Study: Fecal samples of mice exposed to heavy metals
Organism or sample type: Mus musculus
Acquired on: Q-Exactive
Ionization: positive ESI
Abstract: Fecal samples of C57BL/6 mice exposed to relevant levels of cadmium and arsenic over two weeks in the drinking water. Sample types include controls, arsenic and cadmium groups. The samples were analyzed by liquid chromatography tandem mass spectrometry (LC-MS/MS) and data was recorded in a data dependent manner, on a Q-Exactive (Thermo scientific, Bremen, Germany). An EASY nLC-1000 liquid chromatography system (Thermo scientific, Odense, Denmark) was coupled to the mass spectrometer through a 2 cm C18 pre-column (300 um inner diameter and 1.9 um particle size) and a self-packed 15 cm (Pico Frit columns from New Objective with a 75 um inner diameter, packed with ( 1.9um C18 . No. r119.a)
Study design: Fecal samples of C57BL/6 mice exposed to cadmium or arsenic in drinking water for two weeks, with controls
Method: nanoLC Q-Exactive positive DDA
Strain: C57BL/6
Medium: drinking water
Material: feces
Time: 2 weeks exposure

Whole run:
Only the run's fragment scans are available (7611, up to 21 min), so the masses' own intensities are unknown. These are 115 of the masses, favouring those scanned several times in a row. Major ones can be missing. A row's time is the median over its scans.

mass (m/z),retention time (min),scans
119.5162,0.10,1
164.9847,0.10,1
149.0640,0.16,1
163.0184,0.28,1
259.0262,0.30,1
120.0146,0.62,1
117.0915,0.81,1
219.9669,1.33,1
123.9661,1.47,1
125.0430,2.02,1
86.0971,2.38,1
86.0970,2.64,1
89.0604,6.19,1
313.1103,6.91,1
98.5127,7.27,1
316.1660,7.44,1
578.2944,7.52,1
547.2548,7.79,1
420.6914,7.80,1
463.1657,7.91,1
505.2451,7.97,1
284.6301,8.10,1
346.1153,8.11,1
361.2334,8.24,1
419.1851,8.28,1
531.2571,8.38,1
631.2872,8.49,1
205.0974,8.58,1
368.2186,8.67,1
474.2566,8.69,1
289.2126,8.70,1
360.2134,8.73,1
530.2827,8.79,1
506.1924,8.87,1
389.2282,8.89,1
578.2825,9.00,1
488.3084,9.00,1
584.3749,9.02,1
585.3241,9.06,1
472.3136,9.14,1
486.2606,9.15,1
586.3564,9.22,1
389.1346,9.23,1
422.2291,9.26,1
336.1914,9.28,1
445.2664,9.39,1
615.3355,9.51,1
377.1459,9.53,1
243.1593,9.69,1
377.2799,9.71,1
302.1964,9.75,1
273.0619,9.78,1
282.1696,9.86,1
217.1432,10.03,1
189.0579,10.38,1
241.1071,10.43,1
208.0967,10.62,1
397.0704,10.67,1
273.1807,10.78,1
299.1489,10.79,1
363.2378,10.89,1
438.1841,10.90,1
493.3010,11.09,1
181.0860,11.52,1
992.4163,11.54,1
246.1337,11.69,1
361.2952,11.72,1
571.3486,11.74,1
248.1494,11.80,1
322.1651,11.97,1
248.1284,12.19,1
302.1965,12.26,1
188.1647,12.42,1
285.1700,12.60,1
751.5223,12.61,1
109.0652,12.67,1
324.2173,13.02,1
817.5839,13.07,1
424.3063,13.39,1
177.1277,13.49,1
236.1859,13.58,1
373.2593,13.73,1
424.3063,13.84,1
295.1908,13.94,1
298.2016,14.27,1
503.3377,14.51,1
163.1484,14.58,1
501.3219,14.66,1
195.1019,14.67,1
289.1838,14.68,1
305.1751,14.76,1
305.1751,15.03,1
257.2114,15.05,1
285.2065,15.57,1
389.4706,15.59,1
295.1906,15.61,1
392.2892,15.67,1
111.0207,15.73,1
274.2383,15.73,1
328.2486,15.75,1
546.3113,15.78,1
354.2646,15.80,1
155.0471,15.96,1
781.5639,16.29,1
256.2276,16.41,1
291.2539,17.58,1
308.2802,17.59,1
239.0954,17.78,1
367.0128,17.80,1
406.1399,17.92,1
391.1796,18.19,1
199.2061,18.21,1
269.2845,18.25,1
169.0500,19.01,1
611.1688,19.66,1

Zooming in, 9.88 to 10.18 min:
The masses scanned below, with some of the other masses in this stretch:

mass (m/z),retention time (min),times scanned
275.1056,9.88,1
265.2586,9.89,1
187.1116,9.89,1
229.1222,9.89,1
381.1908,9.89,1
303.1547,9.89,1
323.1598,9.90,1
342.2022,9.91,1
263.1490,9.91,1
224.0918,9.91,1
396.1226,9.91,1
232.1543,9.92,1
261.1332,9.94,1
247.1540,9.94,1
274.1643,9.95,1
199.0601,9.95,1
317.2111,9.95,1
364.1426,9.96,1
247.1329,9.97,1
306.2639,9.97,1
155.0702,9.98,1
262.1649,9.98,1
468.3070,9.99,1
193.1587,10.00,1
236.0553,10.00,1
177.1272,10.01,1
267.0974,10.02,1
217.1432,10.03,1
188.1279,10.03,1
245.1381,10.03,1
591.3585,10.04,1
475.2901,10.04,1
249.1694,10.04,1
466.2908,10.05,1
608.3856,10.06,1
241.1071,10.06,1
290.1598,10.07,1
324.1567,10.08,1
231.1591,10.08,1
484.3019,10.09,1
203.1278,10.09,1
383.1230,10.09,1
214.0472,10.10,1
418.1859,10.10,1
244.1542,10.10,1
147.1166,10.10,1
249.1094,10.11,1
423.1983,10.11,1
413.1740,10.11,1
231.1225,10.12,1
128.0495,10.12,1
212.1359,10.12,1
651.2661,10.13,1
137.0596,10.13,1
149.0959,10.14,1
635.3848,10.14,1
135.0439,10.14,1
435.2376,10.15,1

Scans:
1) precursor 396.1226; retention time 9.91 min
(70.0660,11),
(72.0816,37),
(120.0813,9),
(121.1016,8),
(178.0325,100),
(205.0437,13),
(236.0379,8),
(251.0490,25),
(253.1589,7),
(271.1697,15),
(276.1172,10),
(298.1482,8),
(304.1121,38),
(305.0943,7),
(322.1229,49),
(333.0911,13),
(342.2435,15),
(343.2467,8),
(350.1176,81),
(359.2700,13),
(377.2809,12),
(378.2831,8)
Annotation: C17H22N3O6S+; most likely C17H21N3O6S as [M+H]+. No structure assigned. (p = 0.77).
Peak assignments: 350.1176: C16H20N3O4S+ (loss of CH2O2); 333.0911: C16H17N2O4S+ (loss of CH5NO2); 322.1229: C15H20N3O3S+ (loss of C2H2O3); 304.1121: C15H18N3O2S+ (loss of C2H4O4); 276.1172: C14H18N3OS+ (loss of C3H4O5); 271.1697: C16H21N3O+•; 251.0490: C11H11N2O3S+ (loss of C6H11NO3); 236.0379: C11H10NO3S+ (loss of C6H12N2O3); 205.0437: C10H9N2OS+ (loss of C7H13NO5); 178.0325: C9H8NOS+; 121.1016: C9H13+; 120.0813: C8H10N+; 72.0816: C4H10N+; 70.0660: C4H8N+

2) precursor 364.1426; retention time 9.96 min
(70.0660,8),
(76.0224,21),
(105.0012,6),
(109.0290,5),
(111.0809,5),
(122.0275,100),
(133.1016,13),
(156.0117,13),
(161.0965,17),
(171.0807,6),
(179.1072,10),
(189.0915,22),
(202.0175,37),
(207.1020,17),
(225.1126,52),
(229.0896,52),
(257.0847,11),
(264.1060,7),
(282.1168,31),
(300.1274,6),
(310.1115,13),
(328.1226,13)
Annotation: C15H26NO7S+; most likely C15H25NO7S as [M+H]+. No structure assigned. (p = 0.96).
Peak assignments: 328.1226: C15H22NO5S+ (loss of 2 H2O); 310.1115: C15H20NO4S+ (loss of 3 H2O); 300.1274: C14H22NO4S+ (loss of CH2O2 + H2O); 282.1168: C14H20NO3S+; 264.1060: C14H18NO2S+; 257.0847: C12H17O4S+ (loss of C3H9NO3); 229.0896: C11H17O3S+ (loss of C4H9NO4); 225.1126: C12H17O4+ (loss of C3H9NO3S); 207.1020: C12H15O3+; 202.0175: C7H8NO4S+ (loss of C8H18O3); 189.0915: C12H13O2+; 179.1072: C11H15O2+ (loss of C4H11NO5S); 171.0807: C12H11O+; 161.0965: C11H13O+; 156.0117: C6H6NO2S+; 133.1016: C10H13+; 122.0275: C3H8NO2S+; 111.0809: C7H11O+; 109.0290: C6H5O2+; 105.0012: C3H5O2S+; 76.0224: C2H6NS+; 70.0660: C4H8N+

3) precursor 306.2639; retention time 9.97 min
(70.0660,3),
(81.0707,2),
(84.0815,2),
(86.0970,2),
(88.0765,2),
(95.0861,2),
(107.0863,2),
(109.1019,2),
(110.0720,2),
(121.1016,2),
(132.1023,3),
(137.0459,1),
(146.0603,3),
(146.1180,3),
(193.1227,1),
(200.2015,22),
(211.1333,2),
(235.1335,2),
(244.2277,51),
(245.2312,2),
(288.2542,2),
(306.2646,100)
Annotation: Ion formula C16H36NO4+; adduct and structure open. (p = 0.99).
Peak assignments: 306.2646: precursor; 288.2542: C16H34NO3+ (loss of H2O); 244.2277: C14H30NO2+ (loss of C2H6O2); 200.2015: C12H26NO+ (loss of C4H10O3); 146.1180: C7H16NO2+ (loss of C9H20O2); 132.1023: C6H14NO2+ (loss of C10H22O2); 121.1016: C9H13+; 70.0660: C4H8N+

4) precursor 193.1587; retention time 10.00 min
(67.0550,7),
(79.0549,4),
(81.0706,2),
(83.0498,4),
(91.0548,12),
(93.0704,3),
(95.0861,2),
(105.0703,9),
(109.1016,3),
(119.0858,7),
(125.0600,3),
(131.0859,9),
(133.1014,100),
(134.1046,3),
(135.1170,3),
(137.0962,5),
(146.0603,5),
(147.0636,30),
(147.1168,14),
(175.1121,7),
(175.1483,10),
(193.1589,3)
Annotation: C13H21O+; most likely C13H20O as [M+H]+. No structure assigned. (p = 0.80).
Peak assignments: 193.1589: precursor; 175.1483: C13H19+ (loss of H2O); 147.1168: C11H15+ (loss of C2H6O); 137.0962: C9H13O+ (loss of C4H8); 133.1014: C10H13+ (loss of C3H8O); 131.0859: C10H11+; 119.0858: C9H11+ (loss of C4H10O); 105.0703: C8H9+ (loss of C5H12O); 91.0548: C7H7+ (loss of C6H14O); 83.0498: C5H7O+ (loss of C8H14); 67.0550: C5H7+ (loss of C8H14O)

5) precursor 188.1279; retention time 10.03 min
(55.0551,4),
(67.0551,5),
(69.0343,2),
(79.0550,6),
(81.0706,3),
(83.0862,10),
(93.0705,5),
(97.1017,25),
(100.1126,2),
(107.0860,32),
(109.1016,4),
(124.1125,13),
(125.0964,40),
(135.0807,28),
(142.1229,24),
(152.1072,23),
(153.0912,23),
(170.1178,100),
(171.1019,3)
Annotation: Tentatively 9-amino-9-oxononanoic acid, NC(=O)CCCCCCCC(=O)O (C9H17NO3, [M+H]+). (p = 0.53).
Peak assignments: 170.1178: C9H16NO2+ (loss of H2O); 153.0912: C9H13O2+ (loss of H2O + NH3); 152.1072: C9H14NO+ (loss of 2 H2O); 142.1229: C8H16NO+ (loss of CH2O2); 135.0807: C9H11O+ (loss of 2 H2O + NH3); 125.0964: C8H13O+ (loss of CH5NO2); 124.1125: C8H14N+ (loss of CH2O2 + H2O); 109.1016: C8H13+ (loss of CH5NO3); 107.0860: C8H11+; 97.1017: C7H13+ (loss of C2H5NO3); 93.0705: C7H9+; 83.0862: C6H11+ (loss of C3H7NO3); 79.0550: C6H7+; 67.0551: C5H7+ (loss of C4H11NO3)
Chance of each structure for C9H17NO3 [M+H]+: 9-amino-9-oxononanoic acid, NC(=O)CCCCCCCC(=O)O, p=53%; 8-amino-7-oxononanoic acid, CC(N)C(=O)CCCCCC(=O)O, p=7%; 8-amino-2-methyl-8-oxooctanoic acid, CC(CCCCCC(N)=O)C(=O)O, p=5%; other, p=35%

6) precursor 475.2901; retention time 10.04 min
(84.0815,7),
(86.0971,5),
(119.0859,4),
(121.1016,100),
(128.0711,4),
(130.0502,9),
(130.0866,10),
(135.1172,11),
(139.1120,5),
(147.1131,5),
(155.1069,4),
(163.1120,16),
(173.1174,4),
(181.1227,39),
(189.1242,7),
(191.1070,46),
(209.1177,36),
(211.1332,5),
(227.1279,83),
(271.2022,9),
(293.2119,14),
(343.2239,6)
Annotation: Tentative composition C24H43O9+. Another ion of the same compound would help confirm this. (p = 0.59).
Peak assignments: 293.2119: C18H29O3+ (loss of C6H14O6); 227.1279: C12H19O4+; 211.1332: C12H19O3+; 209.1177: C12H17O3+; 191.1070: C12H15O2+; 181.1227: C11H17O2+; 163.1120: C11H15O+; 155.1069: C9H15O2+; 139.1120: C9H15O+; 135.1172: C10H15+; 121.1016: C9H13+

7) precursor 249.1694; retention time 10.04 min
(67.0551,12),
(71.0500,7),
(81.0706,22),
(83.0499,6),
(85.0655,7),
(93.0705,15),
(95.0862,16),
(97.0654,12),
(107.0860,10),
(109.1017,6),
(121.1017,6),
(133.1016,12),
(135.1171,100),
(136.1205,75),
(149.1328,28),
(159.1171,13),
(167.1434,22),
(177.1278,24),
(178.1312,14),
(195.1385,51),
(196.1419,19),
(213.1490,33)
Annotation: C12H25O5+; most likely C12H24O5 as [M+H]+. No structure assigned. (p = 0.81).
Peak assignments: 213.1490: C12H21O3+ (loss of 2 H2O); 195.1385: C12H19O2+ (loss of 3 H2O); 177.1278: C12H17O+; 167.1434: C11H19O+; 159.1171: C12H15+; 149.1328: C11H17+; 135.1171: C10H15+; 133.1016: C10H13+; 121.1017: C9H13+; 109.1017: C8H13+; 107.0860: C8H11+; 97.0654: C6H9O+; 95.0862: C7H11+; 93.0705: C7H9+; 85.0655: C5H9O+ (loss of C7H16O4); 83.0499: C5H7O+; 81.0706: C6H9+; 71.0500: C4H7O+ (loss of C8H18O4); 67.0551: C5H7+

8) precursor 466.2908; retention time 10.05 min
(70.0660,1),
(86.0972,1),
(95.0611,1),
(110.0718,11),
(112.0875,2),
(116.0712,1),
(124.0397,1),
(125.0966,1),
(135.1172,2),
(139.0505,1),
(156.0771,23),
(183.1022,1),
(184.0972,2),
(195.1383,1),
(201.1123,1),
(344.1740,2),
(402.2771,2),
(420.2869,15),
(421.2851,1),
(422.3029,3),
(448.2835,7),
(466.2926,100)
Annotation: C24H40N3O6+; most likely C24H39N3O6 as [M+H]+. No structure assigned. This scan alone may not settle the call. (p = 0.73).
Peak assignments: 466.2926: precursor; 448.2835: C24H38N3O5+ (loss of H2O); 422.3029: C23H40N3O4+ (loss of CO2); 420.2869: C23H38N3O4+ (loss of CH2O2); 402.2771: C23H36N3O3+ (loss of CH2O2 + H2O); 201.1123: C10H17O4+; 195.1383: C12H19O2+; 184.0972: C9H14NO3+; 183.1022: C10H15O3+; 156.0771: C6H10N3O2+; 139.0505: C6H7N2O2+; 135.1172: C10H15+; 125.0966: C8H13O+; 124.0397: C6H6NO2+; 116.0712: C5H10NO2+; 112.0875: C5H10N3+; 110.0718: C5H8N3+; 95.0611: C5H7N2+; 86.0972: C5H12N+; 70.0660: C4H8N+

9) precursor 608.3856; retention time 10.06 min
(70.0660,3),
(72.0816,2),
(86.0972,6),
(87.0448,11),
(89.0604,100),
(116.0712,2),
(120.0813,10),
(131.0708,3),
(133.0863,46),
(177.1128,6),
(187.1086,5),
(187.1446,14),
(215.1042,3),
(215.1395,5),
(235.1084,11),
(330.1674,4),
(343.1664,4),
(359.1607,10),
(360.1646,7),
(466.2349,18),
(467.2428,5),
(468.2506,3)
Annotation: Likely HO-PEG13-OH, OCCOCCOCCOCCOCCOCCOCCOCCOCCOCCOCCOCCOCCO (C26H54O14, [M+NH4]+). (p = 0.74).
Peak assignments: 177.1128: C8H17O4+ from *CCOCCOCCOCCO; 133.0863: C6H13O3+ from *CCOCCOCCO; 89.0604: C4H9O2+ from *CCOCCO; 87.0448: C4H7O2+
Chance of each structure for C26H54O14 [M+NH4]+: HO-PEG13-OH, OCCOCCOCCOCCOCCOCCOCCOCCOCCOCCOCCOCCOCCO, p=74%; other, p=26%

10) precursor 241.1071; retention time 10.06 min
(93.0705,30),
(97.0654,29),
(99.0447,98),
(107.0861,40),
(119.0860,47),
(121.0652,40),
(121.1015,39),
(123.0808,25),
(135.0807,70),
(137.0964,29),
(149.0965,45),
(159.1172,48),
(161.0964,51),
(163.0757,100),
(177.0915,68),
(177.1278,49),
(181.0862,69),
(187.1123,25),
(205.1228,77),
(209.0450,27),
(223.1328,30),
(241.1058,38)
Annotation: C12H17O5+; most likely C12H16O5 as [M+H]+. No structure assigned. (p = 0.75).
Peak assignments: 241.1058: precursor; 181.0862: C10H13O3+ (loss of C2H4O2); 177.0915: C11H13O2+ (loss of CH2O2 + H2O); 163.0757: C10H11O2+ (loss of C2H6O3); 161.0964: C11H13O+ (loss of CH4O4); 149.0965: C10H13O+ (loss of C2H4O4); 137.0964: C9H13O+ (loss of C3H4O4); 135.0807: C9H11O+ (loss of C3H6O4); 123.0808: C8H11O+ (loss of C4H6O4); 121.1015: C9H13+ (loss of C3H4O5); 121.0652: C8H9O+ (loss of C4H8O4); 119.0860: C9H11+ (loss of C3H6O5); 107.0861: C8H11+ (loss of C4H6O5); 99.0447: C5H7O2+ (loss of C7H10O3); 97.0654: C6H9O+ (loss of C6H8O4); 93.0705: C7H9+ (loss of C5H8O5)

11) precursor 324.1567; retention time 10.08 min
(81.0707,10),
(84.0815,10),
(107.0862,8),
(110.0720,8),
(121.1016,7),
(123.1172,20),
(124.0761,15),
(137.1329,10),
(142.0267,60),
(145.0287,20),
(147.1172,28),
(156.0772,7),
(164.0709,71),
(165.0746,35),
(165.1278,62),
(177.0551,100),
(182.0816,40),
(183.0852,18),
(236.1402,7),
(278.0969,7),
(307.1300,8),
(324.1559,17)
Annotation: Formula candidates: C15H22N3O5+, score 0.64. Top candidate: [M+H]+ of C15H21N3O5. If C15H22N3O5+: assigned product ions: 307.1300 C15H19N2O5+, 236.1402 C12H18N3O2+, 182.0816 C9H12NO3+, 177.0551 C10H9O3+, 165.1278 C11H17O+, 164.0709 C9H10NO2+, 156.0772 C6H10N3O2+, 147.1172 C11H15+, 145.0287 C9H5O2+, 137.1329 C10H17+, 124.0761 C7H10NO+, 123.1172 C9H15+, 121.1016 C9H13+, 110.0720 C5H8N3+, 107.0862 C8H11+, 84.0815 C5H10N+, 81.0707 C6H9+. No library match.

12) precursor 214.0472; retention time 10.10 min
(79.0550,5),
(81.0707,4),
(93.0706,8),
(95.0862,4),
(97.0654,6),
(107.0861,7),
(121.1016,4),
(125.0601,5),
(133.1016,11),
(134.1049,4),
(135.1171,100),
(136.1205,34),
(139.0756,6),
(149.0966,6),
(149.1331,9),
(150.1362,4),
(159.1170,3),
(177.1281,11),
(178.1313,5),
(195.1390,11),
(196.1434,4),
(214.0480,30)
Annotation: Tentative composition C10H9NNaO3+. Another ion of the same compound would help confirm this. Some main peaks are unassigned, so the spectrum may be mixed.

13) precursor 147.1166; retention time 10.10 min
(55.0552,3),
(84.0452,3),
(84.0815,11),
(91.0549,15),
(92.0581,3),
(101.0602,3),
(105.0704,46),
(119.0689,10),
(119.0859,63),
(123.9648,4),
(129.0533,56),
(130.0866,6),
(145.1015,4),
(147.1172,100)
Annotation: Losses from the precursor: C2H4 to 119.0859, C3H6 to 105.0704, C4H8 to 91.0549. Small ions: 145.1015 C11H13+, 119.0859 C9H11+, 105.0704 C8H9+, 91.0549 C7H7+. No confident formula. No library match.

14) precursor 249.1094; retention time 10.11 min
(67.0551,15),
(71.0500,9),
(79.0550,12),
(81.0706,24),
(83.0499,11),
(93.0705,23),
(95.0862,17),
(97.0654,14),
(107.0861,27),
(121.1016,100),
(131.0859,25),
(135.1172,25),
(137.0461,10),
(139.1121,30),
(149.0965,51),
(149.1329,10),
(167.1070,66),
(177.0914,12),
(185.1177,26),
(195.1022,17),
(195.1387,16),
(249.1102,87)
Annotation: Likely 12-hydroxyjasmonic acid, O=C(O)CC1CCC(=O)C1CC=CCCO (C12H18O4, [M+Na]+). Another ion of the same compound would help confirm this. (p = 0.70).
Peak assignments: 249.1102: precursor; 195.1022: C11H15O3+ from *CC=CCC1C(=O)CCC1CC(=O)O; 185.1177: C10H17O3+ (loss of C2HNaO); 177.0914: C11H13O2+; 167.1070: C10H15O2+ from *C1CCC(=O)C1CC=CCCO; 149.0965: C10H13O+ (loss of C2H5NaO3); 139.1121: C9H15O+ (loss of C3H3NaO3); 135.1172: C10H15+ (loss of C2H3NaO4); 131.0859: C10H11+; 121.1016: C9H13+ (loss of C3H5NaO4); 107.0861: C8H11+ (loss of C4H7NaO4); 97.0654: C6H9O+ (loss of C6H9NaO3); 95.0862: C7H11+ (loss of C5H7NaO4); 93.0705: C7H9+ (loss of C5H9NaO4); 83.0499: C5H7O+ (loss of C7H11NaO3); 81.0706: C6H9+ (loss of C6H9NaO4); 79.0550: C6H7+ (loss of C6H11NaO4); 71.0500: C4H7O+ from *C=CCCO; 67.0551: C5H7+ (loss of C7H11NaO4)

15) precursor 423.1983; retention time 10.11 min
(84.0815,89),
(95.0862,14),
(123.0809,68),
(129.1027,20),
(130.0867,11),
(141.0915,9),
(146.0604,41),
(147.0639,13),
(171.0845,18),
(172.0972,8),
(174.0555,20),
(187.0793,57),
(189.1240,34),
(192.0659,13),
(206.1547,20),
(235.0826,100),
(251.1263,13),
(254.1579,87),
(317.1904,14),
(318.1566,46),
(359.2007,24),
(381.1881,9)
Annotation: C18H35N2O5S2+; most likely C18H34N2O5S2 as [M+H]+. No structure assigned. (p = 0.78).
Peak assignments: 381.1881: C16H33N2O4S2+ (loss of C2H2O); 359.2007: C17H31N2O4S+ (loss of CH4OS); 318.1566: C15H28NO2S2+ (loss of C3H7NO3); 317.1904: C15H29N2O3S+ (loss of C3H6O2S); 254.1579: C14H24NOS+ (loss of C4H11NO4S); 251.1263: C10H23N2OS2+ (loss of C8H12O4); 235.0826: C10H19O2S2+ (loss of C8H16N2O3); 206.1547: C13H20NO+; 192.0659: C10H10NO3+; 189.1240: C8H17N2O3+; 187.0793: C9H15O2S+; 174.0555: C10H8NO2+; 172.0972: C8H14NO3+; 171.0845: C9H15OS+; 146.0604: C9H8NO+; 141.0915: C8H13O2+; 130.0867: C6H12NO2+; 129.1027: C6H13N2O+; 123.0809: C8H11O+; 95.0862: C7H11+; 84.0815: C5H10N+

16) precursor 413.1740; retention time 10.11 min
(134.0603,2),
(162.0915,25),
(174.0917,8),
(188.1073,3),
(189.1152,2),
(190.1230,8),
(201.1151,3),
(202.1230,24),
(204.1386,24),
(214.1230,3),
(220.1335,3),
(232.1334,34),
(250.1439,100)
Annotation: Formula candidates: C19H29N2O6S+, score 0.23. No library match.

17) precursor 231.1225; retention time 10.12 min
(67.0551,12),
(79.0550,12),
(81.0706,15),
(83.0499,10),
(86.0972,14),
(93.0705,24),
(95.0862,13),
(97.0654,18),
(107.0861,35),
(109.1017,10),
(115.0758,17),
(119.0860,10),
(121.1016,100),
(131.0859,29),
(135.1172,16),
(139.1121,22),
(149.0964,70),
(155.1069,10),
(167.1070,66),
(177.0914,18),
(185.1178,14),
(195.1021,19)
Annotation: Losses from the precursor: 2 H2O to 195.1021, CH2O2 to 185.1178, 3 H2O to 177.0914, CH2O2 + H2O to 167.1070. Small ions: 131.0859 C10H11+, 121.1016 C9H13+, 119.0860 C9H11+, 109.1017 C8H13+, 107.0861 C8H11+, 97.0654 C6H9O+, 95.0862 C7H11+, 93.0705 C7H9+, 86.0972 C5H12N+, 83.0499 C5H7O+, 81.0706 C6H9+, 79.0550 C6H7+, 67.0551 C5H7+. No confident formula. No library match.

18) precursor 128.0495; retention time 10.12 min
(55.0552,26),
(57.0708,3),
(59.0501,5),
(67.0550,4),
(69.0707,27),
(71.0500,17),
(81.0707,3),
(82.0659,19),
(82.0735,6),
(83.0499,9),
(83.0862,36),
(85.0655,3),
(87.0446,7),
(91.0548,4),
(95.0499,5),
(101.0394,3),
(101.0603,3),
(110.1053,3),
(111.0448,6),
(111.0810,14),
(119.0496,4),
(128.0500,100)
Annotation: Tentative composition C9H6N+. This spectrum alone may not be enough to confirm it. Some main peaks are unassigned, so the spectrum may be mixed.

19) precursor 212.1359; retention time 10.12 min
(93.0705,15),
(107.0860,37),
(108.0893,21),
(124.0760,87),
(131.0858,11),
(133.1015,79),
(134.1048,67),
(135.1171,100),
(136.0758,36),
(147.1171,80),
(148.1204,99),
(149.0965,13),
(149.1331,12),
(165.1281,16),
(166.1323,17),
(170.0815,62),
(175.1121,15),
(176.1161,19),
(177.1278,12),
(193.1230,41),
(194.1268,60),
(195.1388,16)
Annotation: Ion formula C12H19O3+; adduct and structure open. What was isolated is the M+1 isotope of that ion.

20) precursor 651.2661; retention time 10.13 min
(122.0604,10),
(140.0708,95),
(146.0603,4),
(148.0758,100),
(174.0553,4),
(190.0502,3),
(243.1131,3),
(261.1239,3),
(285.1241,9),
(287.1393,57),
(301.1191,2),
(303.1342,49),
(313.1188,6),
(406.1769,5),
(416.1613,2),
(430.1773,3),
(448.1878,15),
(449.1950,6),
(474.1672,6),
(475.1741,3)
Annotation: C33H39N4O10+; most likely C33H38N4O10 as [M+H]+. No structure assigned. (p = 0.81).
Peak assignments: 474.1672: C26H24N3O6+ (loss of C7H15NO4); 449.1950: C22H29N2O8+; 448.1878: C25H26N3O5+; 406.1769: C23H24N3O4+; 313.1188: C17H17N2O4+; 303.1342: C16H19N2O4+; 287.1393: C16H19N2O3+; 285.1241: C16H17N2O3+; 174.0553: C10H8NO2+; 148.0758: C9H10NO+; 140.0708: C7H10NO2+; 122.0604: C7H8NO+

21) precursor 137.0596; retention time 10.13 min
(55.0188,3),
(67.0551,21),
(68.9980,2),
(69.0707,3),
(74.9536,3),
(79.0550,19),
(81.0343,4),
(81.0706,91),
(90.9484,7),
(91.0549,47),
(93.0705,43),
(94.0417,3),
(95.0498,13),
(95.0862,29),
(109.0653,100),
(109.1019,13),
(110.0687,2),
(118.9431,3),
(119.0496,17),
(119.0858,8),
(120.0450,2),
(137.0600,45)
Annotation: Ion formula C8H9O2+; adduct and structure open. (p = 1.00).
Peak assignments: 137.0600: precursor; 119.0496: C8H7O+ (loss of H2O); 109.0653: C7H9O+ (loss of CO); 95.0498: C6H7O+ (loss of C2H2O); 93.0705: C7H9+ (loss of CO2); 91.0549: C7H7+ (loss of CH2O2); 81.0706: C6H9+ (loss of C2O2); 81.0343: C5H5O+ (loss of C3H4O); 79.0550: C6H7+ (loss of C2H2O2); 67.0551: C5H7+ (loss of C3H2O2)

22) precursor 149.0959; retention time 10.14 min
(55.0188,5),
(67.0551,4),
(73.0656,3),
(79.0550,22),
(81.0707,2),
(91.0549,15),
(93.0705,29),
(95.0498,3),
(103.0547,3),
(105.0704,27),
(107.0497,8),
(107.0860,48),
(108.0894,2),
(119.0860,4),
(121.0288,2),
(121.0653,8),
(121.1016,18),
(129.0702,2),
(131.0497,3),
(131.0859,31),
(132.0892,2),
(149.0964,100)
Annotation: Ion formula C10H13O+; adduct and structure open. (p = 1.00).
Peak assignments: 149.0964: precursor; 131.0859: C10H11+ (loss of H2O); 121.1016: C9H13+ (loss of CO); 121.0653: C8H9O+ (loss of C2H4); 119.0860: C9H11+ (loss of CH2O); 107.0860: C8H11+ (loss of C2H2O); 107.0497: C7H7O+ (loss of C3H6); 105.0704: C8H9+ (loss of C2H4O); 103.0547: C8H7+ (loss of C2H6O); 95.0498: C6H7O+ (loss of C4H6); 93.0705: C7H9+ (loss of C3H4O); 91.0549: C7H7+ (loss of C3H6O); 81.0707: C6H9+ (loss of C4H4O); 79.0550: C6H7+ (loss of C4H6O); 73.0656: C4H9O+ (loss of C6H4); 67.0551: C5H7+ (loss of C5H6O); 55.0188: C3H3O+ (loss of C7H10)

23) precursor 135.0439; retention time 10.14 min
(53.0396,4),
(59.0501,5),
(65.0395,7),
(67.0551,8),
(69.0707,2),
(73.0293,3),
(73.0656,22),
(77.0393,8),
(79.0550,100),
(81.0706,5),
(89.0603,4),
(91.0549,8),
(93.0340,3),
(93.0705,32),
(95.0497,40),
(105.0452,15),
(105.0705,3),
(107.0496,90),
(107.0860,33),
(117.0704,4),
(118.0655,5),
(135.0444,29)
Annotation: Ion formula C8H7O2+; adduct and structure open. (p = 1.00).
Peak assignments: 135.0444: precursor; 107.0496: C7H7O+ (loss of CO); 91.0549: C7H7+ (loss of CO2); 79.0550: C6H7+ (loss of C2O2); 77.0393: C6H5+ (loss of C2H2O2); 65.0395: C5H5+ (loss of C3H2O2)

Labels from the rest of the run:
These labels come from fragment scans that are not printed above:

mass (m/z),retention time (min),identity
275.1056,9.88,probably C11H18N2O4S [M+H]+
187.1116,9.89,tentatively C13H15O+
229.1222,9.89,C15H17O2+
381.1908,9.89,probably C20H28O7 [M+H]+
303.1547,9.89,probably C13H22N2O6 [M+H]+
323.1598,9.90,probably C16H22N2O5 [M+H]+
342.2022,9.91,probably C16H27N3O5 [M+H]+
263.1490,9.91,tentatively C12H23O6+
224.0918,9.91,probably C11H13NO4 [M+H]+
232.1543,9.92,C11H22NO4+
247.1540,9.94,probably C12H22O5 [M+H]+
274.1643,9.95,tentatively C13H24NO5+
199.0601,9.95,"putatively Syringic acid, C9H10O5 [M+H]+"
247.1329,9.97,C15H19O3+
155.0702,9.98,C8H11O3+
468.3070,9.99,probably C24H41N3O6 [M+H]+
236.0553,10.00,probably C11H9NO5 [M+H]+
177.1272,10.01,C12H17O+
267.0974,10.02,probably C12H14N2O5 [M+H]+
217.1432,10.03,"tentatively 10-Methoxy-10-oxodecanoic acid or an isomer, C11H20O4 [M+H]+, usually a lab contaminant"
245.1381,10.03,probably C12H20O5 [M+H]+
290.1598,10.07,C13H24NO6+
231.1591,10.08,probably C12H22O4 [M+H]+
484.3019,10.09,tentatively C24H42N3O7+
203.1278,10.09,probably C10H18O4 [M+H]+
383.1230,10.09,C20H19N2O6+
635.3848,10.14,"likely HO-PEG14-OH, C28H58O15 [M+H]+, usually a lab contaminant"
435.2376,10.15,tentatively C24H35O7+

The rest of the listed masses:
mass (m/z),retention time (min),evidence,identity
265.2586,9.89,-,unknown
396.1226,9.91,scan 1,probably C17H21N3O6S [M+H]+
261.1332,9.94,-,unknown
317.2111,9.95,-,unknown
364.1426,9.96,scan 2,probably C15H25NO7S [M+H]+
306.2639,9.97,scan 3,C16H36NO4+
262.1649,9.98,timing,probably [M+NH4]+ of the molecule that gives 245.1381 (C12H20O5)
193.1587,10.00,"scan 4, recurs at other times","probably C13H20O [M+H]+ (perhaps background, or a peak's tail)"
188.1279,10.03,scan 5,"tentatively 9-amino-9-oxononanoic acid, C9H17NO3 [M+H]+"
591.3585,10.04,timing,"probably [M+H]+ of the molecule that gives 608.3856 (likely HO-PEG13-OH), usually a lab contaminant"
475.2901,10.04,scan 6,tentatively C24H43O9+
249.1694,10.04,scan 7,probably C12H24O5 [M+H]+
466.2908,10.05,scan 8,probably C24H39N3O6 [M+H]+
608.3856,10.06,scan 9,"likely HO-PEG13-OH, C26H54O14 [M+NH4]+, usually a lab contaminant"
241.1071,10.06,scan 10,probably C12H16O5 [M+H]+
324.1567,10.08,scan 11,unknown
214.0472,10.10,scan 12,tentatively C10H9NNaO3+ (the spectrum may be mixed)
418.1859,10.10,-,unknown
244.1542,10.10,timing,probably [M+NH4]+ of the molecule that gives 249.1094 (likely 12-hydroxyjasmonic acid)
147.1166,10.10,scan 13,unknown
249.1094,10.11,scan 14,"likely 12-hydroxyjasmonic acid, C12H18O4 [M+Na]+"
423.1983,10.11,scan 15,probably C18H34N2O5S2 [M+H]+
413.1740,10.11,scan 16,unknown
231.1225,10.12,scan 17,unknown
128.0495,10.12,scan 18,tentatively C9H6N+ (the spectrum may be mixed)
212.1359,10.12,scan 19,perhaps an isotope peak of C12H19O3+
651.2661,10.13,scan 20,probably C33H38N4O10 [M+H]+
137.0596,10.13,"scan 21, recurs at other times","C8H9O2+ (perhaps background, or a peak's tail)"
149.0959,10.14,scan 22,C10H13O+
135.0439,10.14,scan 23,C8H7O2+

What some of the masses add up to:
- At 10.03 min, 2 masses probably come from one molecule, C12H20O5: 245.1381 [M+H]+ and 262.1649 [M+NH4]+.
- At 10.06 min, 2 masses probably come from one molecule, likely HO-PEG13-OH (C26H54O14), usually a lab contaminant: 608.3856 [M+NH4]+ and 591.3585 [M+H]+.
- At 10.11 min, 2 masses probably come from one molecule, likely 12-hydroxyjasmonic acid (C12H18O4): 249.1094 [M+Na]+ and 244.1542 [M+NH4]+.